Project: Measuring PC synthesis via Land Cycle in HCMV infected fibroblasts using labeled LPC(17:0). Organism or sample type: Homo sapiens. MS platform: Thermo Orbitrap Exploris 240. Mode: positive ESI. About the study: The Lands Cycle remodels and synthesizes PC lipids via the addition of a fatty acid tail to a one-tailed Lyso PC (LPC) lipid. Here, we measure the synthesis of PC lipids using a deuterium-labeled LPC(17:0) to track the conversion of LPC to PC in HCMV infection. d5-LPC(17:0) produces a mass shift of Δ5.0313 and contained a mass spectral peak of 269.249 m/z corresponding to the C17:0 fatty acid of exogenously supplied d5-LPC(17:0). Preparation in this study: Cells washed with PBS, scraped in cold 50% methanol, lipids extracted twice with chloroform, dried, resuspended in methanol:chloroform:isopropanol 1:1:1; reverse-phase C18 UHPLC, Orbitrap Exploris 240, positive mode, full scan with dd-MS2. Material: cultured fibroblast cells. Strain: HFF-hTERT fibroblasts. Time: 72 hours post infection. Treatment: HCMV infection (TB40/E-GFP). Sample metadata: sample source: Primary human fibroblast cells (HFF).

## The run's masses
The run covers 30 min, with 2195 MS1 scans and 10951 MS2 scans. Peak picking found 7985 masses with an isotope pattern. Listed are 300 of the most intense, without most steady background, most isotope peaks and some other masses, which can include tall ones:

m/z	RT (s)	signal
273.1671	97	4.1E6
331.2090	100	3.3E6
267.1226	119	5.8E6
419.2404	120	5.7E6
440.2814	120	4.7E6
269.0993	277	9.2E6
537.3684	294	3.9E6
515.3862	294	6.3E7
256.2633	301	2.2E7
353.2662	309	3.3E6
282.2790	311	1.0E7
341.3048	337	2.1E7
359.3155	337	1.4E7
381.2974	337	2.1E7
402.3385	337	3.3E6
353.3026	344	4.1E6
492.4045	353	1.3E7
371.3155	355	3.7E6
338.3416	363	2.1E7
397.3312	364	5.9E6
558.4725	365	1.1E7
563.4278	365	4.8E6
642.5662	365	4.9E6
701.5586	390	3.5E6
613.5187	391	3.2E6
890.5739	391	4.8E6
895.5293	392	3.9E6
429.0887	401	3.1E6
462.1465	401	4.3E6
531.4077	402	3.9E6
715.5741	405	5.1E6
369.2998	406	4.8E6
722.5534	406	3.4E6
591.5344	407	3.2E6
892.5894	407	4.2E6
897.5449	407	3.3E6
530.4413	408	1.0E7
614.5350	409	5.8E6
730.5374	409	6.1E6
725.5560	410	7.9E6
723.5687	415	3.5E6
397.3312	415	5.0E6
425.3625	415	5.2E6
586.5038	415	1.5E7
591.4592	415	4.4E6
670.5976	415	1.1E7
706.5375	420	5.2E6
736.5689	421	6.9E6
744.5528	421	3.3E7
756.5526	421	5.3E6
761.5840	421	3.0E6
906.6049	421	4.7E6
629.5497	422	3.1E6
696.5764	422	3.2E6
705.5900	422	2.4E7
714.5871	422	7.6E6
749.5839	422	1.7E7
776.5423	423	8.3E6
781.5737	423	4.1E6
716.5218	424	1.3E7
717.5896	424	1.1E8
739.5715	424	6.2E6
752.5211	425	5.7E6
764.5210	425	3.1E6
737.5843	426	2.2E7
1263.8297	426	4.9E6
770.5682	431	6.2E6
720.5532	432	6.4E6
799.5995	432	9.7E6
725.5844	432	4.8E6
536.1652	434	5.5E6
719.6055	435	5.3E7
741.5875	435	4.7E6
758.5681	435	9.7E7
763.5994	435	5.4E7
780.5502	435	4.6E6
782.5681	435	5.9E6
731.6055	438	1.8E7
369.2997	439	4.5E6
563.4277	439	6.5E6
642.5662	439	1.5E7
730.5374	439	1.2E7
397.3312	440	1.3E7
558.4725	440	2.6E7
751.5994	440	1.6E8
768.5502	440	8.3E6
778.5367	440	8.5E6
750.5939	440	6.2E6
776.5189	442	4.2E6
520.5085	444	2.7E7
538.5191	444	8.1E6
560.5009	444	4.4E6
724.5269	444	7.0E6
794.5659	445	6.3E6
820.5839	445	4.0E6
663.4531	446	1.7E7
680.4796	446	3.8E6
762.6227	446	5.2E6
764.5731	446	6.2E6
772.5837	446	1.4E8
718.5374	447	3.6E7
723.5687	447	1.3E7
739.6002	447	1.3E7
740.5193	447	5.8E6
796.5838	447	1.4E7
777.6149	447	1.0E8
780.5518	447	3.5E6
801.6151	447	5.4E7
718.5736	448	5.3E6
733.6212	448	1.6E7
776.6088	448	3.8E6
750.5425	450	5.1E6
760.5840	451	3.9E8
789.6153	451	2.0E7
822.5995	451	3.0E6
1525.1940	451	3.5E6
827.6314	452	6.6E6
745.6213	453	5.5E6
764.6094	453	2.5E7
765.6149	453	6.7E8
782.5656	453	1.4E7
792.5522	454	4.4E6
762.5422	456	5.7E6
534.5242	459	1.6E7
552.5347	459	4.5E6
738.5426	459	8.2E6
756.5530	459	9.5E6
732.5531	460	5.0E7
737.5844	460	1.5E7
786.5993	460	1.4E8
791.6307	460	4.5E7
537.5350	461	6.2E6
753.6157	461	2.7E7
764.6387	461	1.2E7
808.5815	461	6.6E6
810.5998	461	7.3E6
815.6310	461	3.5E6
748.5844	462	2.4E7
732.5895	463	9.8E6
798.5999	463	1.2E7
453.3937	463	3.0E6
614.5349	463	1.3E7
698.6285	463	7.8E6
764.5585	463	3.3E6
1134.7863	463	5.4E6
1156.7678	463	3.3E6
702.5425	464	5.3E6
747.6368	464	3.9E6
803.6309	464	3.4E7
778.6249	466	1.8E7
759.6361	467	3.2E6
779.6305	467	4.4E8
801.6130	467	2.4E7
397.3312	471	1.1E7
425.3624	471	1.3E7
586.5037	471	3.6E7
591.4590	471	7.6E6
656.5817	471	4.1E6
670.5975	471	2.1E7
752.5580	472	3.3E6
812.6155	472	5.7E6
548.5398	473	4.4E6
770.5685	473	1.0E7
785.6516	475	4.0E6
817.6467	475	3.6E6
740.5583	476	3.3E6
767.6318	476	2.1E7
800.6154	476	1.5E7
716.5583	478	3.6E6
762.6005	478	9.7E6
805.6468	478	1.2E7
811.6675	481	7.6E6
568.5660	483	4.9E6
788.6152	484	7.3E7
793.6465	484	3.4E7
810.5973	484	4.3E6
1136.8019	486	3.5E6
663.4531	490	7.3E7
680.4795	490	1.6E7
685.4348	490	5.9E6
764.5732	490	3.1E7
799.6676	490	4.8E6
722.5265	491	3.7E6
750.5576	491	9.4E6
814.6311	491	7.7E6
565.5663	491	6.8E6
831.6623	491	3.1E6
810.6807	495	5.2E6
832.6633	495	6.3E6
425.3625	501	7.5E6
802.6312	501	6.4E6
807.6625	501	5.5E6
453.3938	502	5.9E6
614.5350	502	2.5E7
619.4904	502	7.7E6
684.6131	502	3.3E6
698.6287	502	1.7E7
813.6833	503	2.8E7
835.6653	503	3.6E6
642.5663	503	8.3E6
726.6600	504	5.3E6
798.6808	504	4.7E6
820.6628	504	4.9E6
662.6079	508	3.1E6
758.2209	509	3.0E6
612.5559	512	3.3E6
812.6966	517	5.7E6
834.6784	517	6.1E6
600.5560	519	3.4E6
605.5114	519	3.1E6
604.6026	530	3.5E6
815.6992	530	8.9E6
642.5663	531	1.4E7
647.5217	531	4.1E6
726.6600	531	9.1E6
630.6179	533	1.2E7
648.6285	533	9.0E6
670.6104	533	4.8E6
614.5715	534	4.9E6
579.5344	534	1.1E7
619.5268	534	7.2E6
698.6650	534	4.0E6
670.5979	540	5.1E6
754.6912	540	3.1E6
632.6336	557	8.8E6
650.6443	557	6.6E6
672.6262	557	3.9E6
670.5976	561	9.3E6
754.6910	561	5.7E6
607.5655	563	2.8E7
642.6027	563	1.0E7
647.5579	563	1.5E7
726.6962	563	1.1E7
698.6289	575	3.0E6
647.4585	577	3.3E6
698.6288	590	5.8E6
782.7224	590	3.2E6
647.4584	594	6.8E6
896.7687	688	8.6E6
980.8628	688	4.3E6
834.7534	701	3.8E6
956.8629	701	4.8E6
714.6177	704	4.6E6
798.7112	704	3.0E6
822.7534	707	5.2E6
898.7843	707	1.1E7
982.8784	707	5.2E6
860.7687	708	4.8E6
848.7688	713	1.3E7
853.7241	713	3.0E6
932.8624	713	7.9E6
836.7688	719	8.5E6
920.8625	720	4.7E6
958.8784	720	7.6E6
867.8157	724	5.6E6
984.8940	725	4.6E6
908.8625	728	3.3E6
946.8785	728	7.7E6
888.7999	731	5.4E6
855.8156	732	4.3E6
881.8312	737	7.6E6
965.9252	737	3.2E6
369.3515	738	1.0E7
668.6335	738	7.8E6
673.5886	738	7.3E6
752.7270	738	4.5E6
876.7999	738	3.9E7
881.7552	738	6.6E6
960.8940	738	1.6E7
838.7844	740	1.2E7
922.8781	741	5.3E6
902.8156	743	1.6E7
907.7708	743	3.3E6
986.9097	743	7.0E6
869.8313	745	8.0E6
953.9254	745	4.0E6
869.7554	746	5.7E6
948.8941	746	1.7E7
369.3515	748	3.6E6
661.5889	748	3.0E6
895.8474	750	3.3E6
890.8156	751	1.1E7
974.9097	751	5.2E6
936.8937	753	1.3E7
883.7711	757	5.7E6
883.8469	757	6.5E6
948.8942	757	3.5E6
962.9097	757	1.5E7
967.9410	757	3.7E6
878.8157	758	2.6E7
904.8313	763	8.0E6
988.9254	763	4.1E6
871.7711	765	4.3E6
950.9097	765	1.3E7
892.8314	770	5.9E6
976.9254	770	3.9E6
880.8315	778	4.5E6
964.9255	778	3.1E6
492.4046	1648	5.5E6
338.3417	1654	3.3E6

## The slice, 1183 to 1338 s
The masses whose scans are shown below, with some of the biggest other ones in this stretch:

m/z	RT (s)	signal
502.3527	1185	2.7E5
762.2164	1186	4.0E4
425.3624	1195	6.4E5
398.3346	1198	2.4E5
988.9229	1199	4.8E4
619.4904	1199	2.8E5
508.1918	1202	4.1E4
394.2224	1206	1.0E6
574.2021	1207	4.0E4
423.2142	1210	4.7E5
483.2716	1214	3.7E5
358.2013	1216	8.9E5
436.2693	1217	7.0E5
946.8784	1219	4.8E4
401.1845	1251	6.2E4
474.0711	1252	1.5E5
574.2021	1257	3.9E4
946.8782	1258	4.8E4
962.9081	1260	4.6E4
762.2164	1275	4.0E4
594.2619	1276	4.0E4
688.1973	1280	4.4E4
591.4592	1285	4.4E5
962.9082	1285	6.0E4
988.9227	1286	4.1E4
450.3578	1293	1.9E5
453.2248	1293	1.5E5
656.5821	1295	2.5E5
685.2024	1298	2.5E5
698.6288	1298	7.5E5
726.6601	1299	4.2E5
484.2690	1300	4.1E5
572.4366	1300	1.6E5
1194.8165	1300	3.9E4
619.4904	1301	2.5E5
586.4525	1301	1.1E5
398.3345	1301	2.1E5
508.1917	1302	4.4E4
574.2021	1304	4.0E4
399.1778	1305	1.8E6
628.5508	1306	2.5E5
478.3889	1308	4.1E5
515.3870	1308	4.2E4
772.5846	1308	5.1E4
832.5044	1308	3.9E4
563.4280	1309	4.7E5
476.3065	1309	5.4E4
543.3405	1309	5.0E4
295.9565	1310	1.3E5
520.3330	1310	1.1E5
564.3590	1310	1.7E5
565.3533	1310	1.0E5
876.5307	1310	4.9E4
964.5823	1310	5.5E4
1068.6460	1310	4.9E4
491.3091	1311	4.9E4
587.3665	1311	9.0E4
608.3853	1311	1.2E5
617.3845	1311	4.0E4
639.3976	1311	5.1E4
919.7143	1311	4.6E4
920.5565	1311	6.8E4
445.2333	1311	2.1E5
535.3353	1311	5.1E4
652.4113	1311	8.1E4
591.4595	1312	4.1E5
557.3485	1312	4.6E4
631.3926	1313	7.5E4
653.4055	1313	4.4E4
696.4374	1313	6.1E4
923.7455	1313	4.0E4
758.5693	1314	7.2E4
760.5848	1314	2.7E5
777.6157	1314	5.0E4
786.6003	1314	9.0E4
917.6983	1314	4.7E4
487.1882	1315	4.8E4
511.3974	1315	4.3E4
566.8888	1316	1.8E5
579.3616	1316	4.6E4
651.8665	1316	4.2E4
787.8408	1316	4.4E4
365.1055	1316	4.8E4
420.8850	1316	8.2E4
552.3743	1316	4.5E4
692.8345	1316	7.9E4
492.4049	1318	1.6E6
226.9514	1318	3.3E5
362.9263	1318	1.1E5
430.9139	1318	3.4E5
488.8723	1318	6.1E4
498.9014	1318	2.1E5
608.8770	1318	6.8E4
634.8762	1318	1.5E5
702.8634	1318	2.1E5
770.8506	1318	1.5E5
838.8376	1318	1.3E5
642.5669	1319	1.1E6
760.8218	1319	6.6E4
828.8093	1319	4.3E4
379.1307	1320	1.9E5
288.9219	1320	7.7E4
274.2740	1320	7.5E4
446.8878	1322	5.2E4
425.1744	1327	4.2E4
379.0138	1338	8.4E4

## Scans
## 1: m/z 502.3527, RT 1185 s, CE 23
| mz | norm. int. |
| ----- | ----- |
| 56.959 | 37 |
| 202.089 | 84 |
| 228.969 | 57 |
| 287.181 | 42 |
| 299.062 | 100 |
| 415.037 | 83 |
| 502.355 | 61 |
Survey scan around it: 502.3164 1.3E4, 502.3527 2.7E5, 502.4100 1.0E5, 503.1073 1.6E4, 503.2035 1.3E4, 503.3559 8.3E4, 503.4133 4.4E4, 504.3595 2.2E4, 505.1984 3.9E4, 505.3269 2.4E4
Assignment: Likely siloxane background ion.

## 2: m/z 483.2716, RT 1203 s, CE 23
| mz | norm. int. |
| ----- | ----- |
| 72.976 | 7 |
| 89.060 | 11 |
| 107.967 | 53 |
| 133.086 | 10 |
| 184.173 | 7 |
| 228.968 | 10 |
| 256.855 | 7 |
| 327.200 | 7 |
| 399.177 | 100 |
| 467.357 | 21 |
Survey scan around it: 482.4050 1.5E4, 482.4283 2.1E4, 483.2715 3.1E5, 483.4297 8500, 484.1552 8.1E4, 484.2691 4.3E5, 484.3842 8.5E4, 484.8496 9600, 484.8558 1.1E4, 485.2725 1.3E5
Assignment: Unknown.

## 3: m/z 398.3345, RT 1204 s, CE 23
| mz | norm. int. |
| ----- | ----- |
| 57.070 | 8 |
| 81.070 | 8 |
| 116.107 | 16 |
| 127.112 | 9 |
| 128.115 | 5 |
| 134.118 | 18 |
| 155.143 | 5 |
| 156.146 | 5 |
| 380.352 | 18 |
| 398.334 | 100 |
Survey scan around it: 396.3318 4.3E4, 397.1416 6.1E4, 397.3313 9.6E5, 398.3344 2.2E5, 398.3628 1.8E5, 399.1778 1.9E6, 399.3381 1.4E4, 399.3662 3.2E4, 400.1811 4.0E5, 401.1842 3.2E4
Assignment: The ion is C24H45O4+. What was isolated is the M+1 isotope of that ion.

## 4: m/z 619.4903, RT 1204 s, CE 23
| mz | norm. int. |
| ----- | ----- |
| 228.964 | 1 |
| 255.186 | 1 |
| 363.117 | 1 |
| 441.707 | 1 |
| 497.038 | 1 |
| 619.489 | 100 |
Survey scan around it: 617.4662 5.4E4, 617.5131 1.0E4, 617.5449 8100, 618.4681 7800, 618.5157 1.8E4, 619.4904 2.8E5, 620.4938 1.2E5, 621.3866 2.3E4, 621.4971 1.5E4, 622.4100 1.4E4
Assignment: The ion is C36H68NaO6+. Another ion of the same compound would help confirm this.

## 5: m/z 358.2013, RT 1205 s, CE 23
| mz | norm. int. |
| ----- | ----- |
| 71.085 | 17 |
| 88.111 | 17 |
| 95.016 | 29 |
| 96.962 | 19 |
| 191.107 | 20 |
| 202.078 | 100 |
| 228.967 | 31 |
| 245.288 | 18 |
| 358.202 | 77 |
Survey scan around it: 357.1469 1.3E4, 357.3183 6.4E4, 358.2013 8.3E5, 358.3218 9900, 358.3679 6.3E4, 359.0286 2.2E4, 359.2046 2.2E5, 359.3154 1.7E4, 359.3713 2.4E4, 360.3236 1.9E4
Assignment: The ion is C21H28NO4+. This scan alone may not settle the call.

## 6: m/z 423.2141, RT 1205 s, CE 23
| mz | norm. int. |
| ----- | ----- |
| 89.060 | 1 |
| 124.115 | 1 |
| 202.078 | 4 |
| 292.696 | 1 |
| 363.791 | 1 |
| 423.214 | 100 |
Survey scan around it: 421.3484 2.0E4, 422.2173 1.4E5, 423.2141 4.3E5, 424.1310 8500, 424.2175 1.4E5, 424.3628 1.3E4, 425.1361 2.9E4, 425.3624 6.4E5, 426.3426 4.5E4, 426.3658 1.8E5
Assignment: Candidate ion formulas, none certain: C24H32NaO5+ 0.22.

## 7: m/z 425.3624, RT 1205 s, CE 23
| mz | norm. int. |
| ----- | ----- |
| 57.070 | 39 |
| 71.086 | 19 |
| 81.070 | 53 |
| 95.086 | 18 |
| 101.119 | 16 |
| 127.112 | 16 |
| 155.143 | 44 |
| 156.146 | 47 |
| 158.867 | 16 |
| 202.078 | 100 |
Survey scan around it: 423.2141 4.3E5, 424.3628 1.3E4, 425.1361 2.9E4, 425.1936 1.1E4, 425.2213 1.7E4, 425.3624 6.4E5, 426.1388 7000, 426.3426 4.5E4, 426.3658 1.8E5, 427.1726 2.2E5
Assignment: The ion is C26H49O4+. May be an in-source fragment.

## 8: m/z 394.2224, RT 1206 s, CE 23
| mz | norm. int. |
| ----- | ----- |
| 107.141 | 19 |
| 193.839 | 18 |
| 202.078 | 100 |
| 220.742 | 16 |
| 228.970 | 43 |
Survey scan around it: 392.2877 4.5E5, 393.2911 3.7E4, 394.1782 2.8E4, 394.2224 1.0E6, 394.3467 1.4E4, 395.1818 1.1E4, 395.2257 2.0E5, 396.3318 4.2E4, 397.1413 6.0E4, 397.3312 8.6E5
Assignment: Ion formula probably C21H32NO6+. This scan alone may not settle the call.
Fragment ions: 202.078: C16H10+•

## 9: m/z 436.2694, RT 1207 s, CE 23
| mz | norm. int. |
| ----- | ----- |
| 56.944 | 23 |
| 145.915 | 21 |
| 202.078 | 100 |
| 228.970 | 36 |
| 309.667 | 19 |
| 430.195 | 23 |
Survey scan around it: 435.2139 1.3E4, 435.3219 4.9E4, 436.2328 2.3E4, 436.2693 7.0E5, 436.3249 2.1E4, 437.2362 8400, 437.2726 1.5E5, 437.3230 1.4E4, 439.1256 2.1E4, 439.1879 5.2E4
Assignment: Ion formula probably C24H38NO6+. This scan alone may not settle the call.

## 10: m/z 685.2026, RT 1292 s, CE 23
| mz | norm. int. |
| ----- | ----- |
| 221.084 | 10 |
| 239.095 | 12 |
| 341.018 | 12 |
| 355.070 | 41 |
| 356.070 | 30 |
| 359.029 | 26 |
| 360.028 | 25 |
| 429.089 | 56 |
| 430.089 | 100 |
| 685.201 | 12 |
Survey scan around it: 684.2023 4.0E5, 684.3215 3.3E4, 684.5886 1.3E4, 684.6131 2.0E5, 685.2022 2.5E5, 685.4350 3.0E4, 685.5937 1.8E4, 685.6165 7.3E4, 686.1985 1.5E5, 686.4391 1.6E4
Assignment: Likely siloxane background ion. The spectrum may be mixed.

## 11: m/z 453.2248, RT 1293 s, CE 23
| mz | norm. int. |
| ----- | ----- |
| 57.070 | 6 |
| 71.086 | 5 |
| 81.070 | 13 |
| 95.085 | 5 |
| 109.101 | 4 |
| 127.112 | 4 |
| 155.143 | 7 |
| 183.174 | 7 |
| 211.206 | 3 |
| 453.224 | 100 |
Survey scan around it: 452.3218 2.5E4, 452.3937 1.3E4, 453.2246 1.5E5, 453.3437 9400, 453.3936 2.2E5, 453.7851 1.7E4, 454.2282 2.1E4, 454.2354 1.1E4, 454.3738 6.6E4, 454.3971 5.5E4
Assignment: Candidate ion formulas, none certain: C25H34NaO6+ 0.11. The spectrum may be mixed.

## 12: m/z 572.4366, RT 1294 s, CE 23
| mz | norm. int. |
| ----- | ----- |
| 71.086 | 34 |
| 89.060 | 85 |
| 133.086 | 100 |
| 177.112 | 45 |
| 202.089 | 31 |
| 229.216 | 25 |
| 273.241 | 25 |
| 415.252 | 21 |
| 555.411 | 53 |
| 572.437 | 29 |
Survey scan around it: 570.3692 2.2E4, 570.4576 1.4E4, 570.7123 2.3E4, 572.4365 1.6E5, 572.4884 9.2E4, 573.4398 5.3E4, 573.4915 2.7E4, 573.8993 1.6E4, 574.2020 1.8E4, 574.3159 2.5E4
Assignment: C28H62NO10+; most likely C28H58O10 as [M+NH4]+. No structure assigned. Class: Organooxygen compounds.
Fragment ions: 572.437: precursor | 555.411: C28H59O10+ (NH3 lost) | 229.216: C14H29O2+ | 177.112: C8H17O4+ | 133.086: C6H13O3+ | 89.060: C4H9O2+ | 71.086: C5H11+
Candidates for C28H58O10 [M+NH4]+, with the chance of each: CCCCCCCCCCOCCOCCOCCOCCOCCOCCOCCOCCOCCO: 0.55 | CC(C)CCCCCCCOCCOCCOCCOCCOCCOCCOCCOCCOCCO: 0.04 | other: 0.41

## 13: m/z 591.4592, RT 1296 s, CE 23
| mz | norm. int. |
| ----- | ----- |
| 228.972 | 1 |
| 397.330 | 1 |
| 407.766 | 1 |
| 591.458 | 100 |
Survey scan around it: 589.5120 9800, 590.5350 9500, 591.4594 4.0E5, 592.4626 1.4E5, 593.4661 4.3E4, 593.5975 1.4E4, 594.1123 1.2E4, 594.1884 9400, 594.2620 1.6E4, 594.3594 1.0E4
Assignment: Ion formula probably C34H64NaO6+.

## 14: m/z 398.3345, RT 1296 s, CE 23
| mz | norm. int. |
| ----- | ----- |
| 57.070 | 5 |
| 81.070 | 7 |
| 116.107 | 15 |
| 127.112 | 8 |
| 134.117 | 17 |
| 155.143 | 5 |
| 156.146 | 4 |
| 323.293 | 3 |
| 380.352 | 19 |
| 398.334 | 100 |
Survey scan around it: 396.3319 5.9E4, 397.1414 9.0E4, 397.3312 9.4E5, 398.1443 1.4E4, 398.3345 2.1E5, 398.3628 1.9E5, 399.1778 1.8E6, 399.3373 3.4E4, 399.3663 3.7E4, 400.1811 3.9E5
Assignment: The ion is C24H45O4+. What was isolated is the M+1 isotope of that ion.

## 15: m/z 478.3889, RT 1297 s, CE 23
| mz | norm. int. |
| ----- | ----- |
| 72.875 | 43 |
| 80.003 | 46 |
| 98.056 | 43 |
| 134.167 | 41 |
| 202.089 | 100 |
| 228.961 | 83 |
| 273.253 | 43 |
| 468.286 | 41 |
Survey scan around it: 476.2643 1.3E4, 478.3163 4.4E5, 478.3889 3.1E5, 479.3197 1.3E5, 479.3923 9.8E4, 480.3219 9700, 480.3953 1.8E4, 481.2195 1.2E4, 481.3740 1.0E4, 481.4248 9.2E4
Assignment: Ion formula probably C29H52NO4+. This scan alone may not settle the call. Some main peaks are unassigned, so the spectrum may be mixed. The spectrum may be mixed.

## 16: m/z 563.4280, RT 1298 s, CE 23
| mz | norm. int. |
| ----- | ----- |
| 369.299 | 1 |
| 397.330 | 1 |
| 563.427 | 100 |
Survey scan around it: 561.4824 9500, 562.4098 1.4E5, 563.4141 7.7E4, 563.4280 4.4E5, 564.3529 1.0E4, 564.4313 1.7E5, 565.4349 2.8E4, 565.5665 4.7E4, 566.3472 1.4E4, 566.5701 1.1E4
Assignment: Ion formula probably C32H60NaO6+. Class: Glycerolipids.
Fragment ions: 563.427: precursor | 397.330: C22H46NaO4+ | 369.299: C22H41O4+

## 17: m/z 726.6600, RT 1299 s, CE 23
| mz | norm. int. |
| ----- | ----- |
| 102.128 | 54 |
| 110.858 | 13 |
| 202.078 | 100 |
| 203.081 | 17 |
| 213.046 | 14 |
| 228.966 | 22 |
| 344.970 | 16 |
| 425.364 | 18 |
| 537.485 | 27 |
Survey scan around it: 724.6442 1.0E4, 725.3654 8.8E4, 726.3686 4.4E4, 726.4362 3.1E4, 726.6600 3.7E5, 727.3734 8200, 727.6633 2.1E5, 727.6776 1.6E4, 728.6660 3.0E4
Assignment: The ion is C44H88NO6+. This scan alone may not settle the call.

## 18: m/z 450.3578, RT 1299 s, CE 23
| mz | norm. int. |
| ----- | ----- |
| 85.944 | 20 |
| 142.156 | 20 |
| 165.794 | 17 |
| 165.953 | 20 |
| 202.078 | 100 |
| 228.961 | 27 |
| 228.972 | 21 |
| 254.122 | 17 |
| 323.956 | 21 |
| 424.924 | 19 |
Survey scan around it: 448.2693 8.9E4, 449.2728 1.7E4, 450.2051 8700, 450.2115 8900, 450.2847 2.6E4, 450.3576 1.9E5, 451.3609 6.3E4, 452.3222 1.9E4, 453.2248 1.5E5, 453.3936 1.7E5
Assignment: Ion formula probably C27H48NO4+. Some main peaks are unassigned, so the spectrum may be mixed.

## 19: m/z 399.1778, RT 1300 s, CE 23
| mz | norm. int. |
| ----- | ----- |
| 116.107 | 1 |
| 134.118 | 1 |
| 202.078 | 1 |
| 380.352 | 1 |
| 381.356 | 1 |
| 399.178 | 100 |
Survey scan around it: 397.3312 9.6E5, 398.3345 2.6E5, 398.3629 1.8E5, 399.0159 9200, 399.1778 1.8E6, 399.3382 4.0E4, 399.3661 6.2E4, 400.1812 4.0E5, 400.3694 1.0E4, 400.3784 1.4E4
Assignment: Ion formula probably C21H28NaO6+. Another ion of the same compound would help confirm this.

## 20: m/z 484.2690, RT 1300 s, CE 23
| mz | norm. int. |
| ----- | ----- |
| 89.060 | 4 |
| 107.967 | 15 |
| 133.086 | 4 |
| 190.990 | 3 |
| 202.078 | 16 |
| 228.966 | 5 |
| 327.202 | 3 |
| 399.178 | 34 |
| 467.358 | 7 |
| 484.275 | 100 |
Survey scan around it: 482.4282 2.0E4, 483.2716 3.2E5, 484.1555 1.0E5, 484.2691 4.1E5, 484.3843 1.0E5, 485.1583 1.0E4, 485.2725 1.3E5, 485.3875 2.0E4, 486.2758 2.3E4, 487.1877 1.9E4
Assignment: Not annotated.

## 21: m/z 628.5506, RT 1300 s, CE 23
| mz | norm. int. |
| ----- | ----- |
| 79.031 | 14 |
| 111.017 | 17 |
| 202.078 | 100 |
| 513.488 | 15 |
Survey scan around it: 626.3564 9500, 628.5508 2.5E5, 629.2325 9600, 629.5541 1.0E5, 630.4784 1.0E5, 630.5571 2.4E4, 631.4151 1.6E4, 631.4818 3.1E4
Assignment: The ion is C37H74NO6+.

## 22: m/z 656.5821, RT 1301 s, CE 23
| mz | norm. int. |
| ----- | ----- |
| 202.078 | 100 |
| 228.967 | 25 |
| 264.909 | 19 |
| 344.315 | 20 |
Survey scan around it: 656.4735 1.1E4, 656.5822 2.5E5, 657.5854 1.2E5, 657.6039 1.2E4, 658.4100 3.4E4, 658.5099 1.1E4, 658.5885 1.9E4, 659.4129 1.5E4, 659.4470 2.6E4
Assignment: Ion formula probably C39H78NO6+.

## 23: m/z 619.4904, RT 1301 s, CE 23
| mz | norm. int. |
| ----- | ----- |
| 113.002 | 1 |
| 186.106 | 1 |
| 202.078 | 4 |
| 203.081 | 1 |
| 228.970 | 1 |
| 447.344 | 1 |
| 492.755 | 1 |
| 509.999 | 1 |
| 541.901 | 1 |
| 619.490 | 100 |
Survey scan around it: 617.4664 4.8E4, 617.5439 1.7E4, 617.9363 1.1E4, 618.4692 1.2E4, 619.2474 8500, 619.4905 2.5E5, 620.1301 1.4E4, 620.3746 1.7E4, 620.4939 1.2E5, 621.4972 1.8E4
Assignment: The ion is C36H68NaO6+. Another ion of the same compound would help confirm this.

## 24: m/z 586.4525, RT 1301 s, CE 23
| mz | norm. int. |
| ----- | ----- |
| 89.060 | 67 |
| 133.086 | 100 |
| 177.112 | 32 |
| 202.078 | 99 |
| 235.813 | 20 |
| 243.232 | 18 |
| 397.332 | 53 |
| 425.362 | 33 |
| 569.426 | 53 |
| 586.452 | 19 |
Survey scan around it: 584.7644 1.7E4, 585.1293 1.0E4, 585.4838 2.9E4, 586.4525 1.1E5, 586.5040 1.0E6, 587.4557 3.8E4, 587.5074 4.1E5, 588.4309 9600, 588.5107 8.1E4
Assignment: C29H64NO10+; most likely C29H60O10 as [M+NH4]+. No structure assigned. Class: Organooxygen compounds. This scan alone may not settle the call. The spectrum may be mixed.
Fragment ions: 586.452: precursor | 569.426: C29H61O10+ (NH3 lost) | 425.362: C26H49O4+ | 243.232: C15H31O2+ | 177.112: C8H17O4+ | 133.086: C6H13O3+ | 89.060: C4H9O2+
Candidates for C29H60O10 [M+NH4]+, with the chance of each: CCCCCCCCCCCOCCOCCOCCOCCOCCOCCOCCOCCOCCO: 0.47 | other: 0.53

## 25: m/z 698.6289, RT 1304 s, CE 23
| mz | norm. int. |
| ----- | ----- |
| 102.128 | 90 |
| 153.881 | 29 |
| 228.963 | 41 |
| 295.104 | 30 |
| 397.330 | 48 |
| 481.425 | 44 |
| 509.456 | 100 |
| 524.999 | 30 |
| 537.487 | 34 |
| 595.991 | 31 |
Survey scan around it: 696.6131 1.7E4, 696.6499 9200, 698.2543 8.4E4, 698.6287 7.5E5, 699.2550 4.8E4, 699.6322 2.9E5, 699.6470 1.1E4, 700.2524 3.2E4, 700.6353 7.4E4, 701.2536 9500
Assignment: The ion is C42H84NO6+. Class: Glycerolipids.
Fragment ions: 537.487: C34H65O4+ | 509.456: C32H61O4+ | 481.425: C30H57O4+ | 397.330: C24H45O4+

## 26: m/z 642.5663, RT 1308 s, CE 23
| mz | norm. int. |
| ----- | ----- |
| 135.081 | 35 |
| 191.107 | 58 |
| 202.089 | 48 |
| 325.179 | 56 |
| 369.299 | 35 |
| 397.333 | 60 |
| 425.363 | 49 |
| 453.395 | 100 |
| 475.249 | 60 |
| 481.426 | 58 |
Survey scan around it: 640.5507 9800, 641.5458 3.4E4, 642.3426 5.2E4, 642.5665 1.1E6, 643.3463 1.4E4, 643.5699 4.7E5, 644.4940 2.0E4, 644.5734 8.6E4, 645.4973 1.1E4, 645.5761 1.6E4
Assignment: Ion formula probably C38H76NO6+.
Fragment ions: 481.426: C30H57O4+ | 453.395: C28H53O4+ | 425.363: C26H49O4+ | 369.299: C22H41O4+ | 191.107: C12H15O2+ | 135.081: C9H11O+

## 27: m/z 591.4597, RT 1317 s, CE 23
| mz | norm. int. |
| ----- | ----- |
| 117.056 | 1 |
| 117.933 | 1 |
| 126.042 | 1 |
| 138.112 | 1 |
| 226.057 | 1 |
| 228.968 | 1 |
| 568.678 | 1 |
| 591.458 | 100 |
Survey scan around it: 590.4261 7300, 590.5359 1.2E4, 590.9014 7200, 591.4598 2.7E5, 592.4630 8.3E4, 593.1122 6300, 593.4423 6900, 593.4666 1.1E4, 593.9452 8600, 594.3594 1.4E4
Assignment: The ion is C34H64NaO6+. Another ion of the same compound would help confirm this.

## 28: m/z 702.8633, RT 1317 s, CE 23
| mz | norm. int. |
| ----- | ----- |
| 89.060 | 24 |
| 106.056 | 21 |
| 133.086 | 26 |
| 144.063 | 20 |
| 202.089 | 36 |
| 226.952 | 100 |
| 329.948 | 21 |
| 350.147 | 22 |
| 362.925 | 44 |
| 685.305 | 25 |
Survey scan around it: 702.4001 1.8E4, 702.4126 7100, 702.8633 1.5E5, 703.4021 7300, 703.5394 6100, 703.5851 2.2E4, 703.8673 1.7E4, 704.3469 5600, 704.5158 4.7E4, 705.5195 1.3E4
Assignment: Likely salt cluster ion. This scan alone may not settle the call.

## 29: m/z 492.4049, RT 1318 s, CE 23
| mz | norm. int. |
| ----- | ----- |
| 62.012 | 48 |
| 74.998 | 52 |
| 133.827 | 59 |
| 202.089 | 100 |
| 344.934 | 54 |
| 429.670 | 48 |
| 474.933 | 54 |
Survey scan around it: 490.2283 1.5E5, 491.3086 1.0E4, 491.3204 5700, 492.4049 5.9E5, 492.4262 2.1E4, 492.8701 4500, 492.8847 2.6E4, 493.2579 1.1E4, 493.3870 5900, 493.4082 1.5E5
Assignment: Ion formula probably C30H54NO4+. This scan alone may not settle the call. Some main peaks are unassigned, so the spectrum may be mixed.

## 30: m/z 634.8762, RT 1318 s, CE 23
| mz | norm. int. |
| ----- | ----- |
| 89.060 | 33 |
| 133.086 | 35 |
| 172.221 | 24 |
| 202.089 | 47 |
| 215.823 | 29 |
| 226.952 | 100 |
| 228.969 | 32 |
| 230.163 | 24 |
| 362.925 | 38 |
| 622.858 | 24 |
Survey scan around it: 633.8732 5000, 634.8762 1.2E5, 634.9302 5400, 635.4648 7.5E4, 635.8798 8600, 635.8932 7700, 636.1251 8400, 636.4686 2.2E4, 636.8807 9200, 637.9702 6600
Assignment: Unknown.

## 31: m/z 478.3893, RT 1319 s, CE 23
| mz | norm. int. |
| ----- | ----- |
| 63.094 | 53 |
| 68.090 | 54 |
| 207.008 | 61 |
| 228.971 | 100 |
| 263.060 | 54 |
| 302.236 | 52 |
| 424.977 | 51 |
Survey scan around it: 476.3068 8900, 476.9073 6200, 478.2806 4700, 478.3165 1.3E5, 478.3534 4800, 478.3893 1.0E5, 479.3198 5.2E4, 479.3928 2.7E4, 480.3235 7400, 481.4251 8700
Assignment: Ion formula probably C29H52NO4+. This scan alone may not settle the call. Some main peaks are unassigned, so the spectrum may be mixed. The spectrum may be mixed.

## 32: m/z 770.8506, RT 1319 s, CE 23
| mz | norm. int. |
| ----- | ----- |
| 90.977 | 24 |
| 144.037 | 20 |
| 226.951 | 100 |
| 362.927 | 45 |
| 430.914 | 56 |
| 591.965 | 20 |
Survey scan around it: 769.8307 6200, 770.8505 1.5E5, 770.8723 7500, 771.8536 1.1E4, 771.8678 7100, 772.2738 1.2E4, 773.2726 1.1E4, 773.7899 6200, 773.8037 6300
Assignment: Likely salt cluster ion. This scan alone may not settle the call.

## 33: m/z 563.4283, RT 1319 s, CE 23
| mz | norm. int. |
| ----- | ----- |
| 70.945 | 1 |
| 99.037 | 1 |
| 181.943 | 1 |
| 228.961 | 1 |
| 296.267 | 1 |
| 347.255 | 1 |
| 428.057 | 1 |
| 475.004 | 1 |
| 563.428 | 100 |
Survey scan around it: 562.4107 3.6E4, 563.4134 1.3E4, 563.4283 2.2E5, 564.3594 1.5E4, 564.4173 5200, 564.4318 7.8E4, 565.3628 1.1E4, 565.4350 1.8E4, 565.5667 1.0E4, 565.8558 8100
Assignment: Ion formula probably C32H60NaO6+. This scan alone may not settle the call.

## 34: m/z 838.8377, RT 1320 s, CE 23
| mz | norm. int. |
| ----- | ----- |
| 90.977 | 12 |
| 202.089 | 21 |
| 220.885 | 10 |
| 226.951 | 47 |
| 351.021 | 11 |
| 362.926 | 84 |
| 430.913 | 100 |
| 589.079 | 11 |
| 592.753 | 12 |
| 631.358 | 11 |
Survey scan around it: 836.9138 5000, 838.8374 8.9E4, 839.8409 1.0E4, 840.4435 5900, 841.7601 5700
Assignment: Likely salt cluster ion.

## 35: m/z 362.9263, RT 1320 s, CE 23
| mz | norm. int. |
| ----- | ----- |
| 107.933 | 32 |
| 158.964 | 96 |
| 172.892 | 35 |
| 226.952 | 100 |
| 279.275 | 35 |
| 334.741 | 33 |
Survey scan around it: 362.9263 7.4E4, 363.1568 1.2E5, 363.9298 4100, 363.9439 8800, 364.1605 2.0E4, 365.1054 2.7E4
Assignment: Likely salt cluster ion. The spectrum may be mixed.

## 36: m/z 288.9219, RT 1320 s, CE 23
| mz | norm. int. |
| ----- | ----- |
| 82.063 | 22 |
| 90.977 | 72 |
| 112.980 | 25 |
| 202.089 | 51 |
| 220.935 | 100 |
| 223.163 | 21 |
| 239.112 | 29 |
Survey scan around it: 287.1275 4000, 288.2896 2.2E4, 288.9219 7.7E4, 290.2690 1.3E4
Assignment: Likely inorganic or metal-containing ion. This scan alone may not settle the call.

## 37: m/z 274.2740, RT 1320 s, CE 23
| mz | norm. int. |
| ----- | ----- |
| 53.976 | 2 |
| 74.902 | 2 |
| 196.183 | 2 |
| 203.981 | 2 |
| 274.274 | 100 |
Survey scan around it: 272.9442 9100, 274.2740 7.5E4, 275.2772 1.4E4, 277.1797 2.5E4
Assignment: Ion formula probably C16H36NO2+.

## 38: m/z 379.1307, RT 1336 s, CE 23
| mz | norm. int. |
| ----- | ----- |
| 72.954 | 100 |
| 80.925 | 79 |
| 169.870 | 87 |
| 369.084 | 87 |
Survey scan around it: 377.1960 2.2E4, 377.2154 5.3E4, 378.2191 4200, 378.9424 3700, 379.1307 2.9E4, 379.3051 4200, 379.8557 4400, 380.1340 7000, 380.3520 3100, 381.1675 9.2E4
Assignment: Ion formula probably C21H24KO4+. Another ion of the same compound would help confirm this. Some main peaks are unassigned, so the spectrum may be mixed.

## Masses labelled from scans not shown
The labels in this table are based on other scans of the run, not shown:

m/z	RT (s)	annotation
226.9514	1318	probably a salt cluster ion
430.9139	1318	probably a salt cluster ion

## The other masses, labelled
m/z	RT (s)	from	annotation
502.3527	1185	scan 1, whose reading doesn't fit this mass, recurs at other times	unlabelled (perhaps background, or a peak's tail)
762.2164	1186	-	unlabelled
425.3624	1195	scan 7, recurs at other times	probably C26H49O4+ (perhaps background, or a peak's tail)
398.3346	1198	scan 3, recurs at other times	perhaps an isotope peak of C24H45O4+ (perhaps background, or a peak's tail)
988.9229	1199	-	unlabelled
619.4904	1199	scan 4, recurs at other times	probably C36H68NaO6+ (perhaps background, or a peak's tail)
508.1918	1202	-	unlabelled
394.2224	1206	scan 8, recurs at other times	tentatively C21H32NO6+ (perhaps background, or a peak's tail)
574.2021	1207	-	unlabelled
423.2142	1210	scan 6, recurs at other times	unlabelled (perhaps background, or a peak's tail)
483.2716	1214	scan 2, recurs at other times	unlabelled (perhaps background, or a peak's tail)
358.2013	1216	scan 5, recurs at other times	probably C21H28NO4+ (perhaps background, or a peak's tail)
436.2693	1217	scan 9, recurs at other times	tentatively C24H38NO6+ (perhaps background, or a peak's tail)
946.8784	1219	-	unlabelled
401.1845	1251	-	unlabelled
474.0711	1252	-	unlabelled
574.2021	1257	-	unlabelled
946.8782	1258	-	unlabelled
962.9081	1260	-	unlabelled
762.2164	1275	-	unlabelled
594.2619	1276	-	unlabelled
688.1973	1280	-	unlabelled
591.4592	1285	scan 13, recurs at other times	tentatively C34H64NaO6+ (perhaps background, or a peak's tail)
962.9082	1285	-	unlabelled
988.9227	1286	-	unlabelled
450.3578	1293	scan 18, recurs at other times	tentatively C27H48NO4+ (the spectrum may be mixed) (perhaps background, or a peak's tail)
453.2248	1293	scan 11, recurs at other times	unlabelled (perhaps background, or a peak's tail)
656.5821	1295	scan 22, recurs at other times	tentatively C39H78NO6+ (perhaps background, or a peak's tail)
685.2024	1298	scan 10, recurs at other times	probably a siloxane background ion (perhaps background, or a peak's tail)
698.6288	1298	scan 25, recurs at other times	C42H84NO6+ (perhaps background, or a peak's tail)
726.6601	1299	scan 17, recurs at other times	probably C44H88NO6+ (perhaps background, or a peak's tail)
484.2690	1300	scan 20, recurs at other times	unlabelled (perhaps background, or a peak's tail)
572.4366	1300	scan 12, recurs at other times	probably C28H58O10 [M+NH4]+ (perhaps background, or a peak's tail)
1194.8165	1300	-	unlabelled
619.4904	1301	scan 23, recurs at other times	probably C36H68NaO6+ (perhaps background, or a peak's tail)
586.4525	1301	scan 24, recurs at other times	probably C29H60O10 [M+NH4]+ (the spectrum may be mixed) (perhaps background, or a peak's tail)
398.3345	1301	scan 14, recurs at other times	perhaps an isotope peak of C24H45O4+ (perhaps background, or a peak's tail)
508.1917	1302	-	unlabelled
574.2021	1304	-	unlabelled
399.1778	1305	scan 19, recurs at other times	tentatively C21H28NaO6+ (perhaps background, or a peak's tail)
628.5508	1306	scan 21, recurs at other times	probably C37H74NO6+ (perhaps background, or a peak's tail)
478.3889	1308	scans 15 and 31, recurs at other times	tentatively C29H52NO4+ (the spectrum may be mixed) (perhaps background, or a peak's tail)
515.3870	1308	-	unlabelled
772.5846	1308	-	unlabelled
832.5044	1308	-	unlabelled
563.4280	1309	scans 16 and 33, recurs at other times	tentatively C32H60NaO6+ (perhaps background, or a peak's tail)
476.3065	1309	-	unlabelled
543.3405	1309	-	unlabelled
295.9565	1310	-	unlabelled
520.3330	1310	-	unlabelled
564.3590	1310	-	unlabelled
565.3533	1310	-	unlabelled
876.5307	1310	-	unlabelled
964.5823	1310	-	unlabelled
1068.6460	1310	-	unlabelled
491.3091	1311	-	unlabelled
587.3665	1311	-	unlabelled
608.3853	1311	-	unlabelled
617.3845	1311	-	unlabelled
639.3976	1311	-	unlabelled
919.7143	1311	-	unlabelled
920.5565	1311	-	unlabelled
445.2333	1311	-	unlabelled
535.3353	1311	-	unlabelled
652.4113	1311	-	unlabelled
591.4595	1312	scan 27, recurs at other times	probably C34H64NaO6+ (perhaps background, or a peak's tail)
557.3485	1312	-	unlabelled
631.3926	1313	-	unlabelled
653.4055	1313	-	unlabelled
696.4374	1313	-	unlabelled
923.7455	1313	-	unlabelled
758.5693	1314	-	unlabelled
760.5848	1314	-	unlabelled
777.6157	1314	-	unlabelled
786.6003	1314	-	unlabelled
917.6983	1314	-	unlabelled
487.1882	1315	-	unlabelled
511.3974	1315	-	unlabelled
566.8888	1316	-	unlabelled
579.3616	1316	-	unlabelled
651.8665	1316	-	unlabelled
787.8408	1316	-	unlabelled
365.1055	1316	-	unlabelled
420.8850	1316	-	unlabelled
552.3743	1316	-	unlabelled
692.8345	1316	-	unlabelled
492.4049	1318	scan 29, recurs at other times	tentatively C30H54NO4+ (the spectrum may be mixed) (perhaps background, or a peak's tail)
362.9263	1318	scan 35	probably a salt cluster ion
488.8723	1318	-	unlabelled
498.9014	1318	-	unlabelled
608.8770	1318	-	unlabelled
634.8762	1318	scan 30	unlabelled
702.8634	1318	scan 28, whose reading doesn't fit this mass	unlabelled
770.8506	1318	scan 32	probably a salt cluster ion
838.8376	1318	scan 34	probably a salt cluster ion
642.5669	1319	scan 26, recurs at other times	tentatively C38H76NO6+ (perhaps background, or a peak's tail)
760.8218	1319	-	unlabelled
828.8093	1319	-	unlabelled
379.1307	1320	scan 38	tentatively C21H24KO4+ (the spectrum may be mixed)
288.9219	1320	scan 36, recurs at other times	probably an inorganic or metal-containing ion (perhaps background, or a peak's tail)
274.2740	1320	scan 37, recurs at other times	tentatively C16H36NO2+ (perhaps background, or a peak's tail)
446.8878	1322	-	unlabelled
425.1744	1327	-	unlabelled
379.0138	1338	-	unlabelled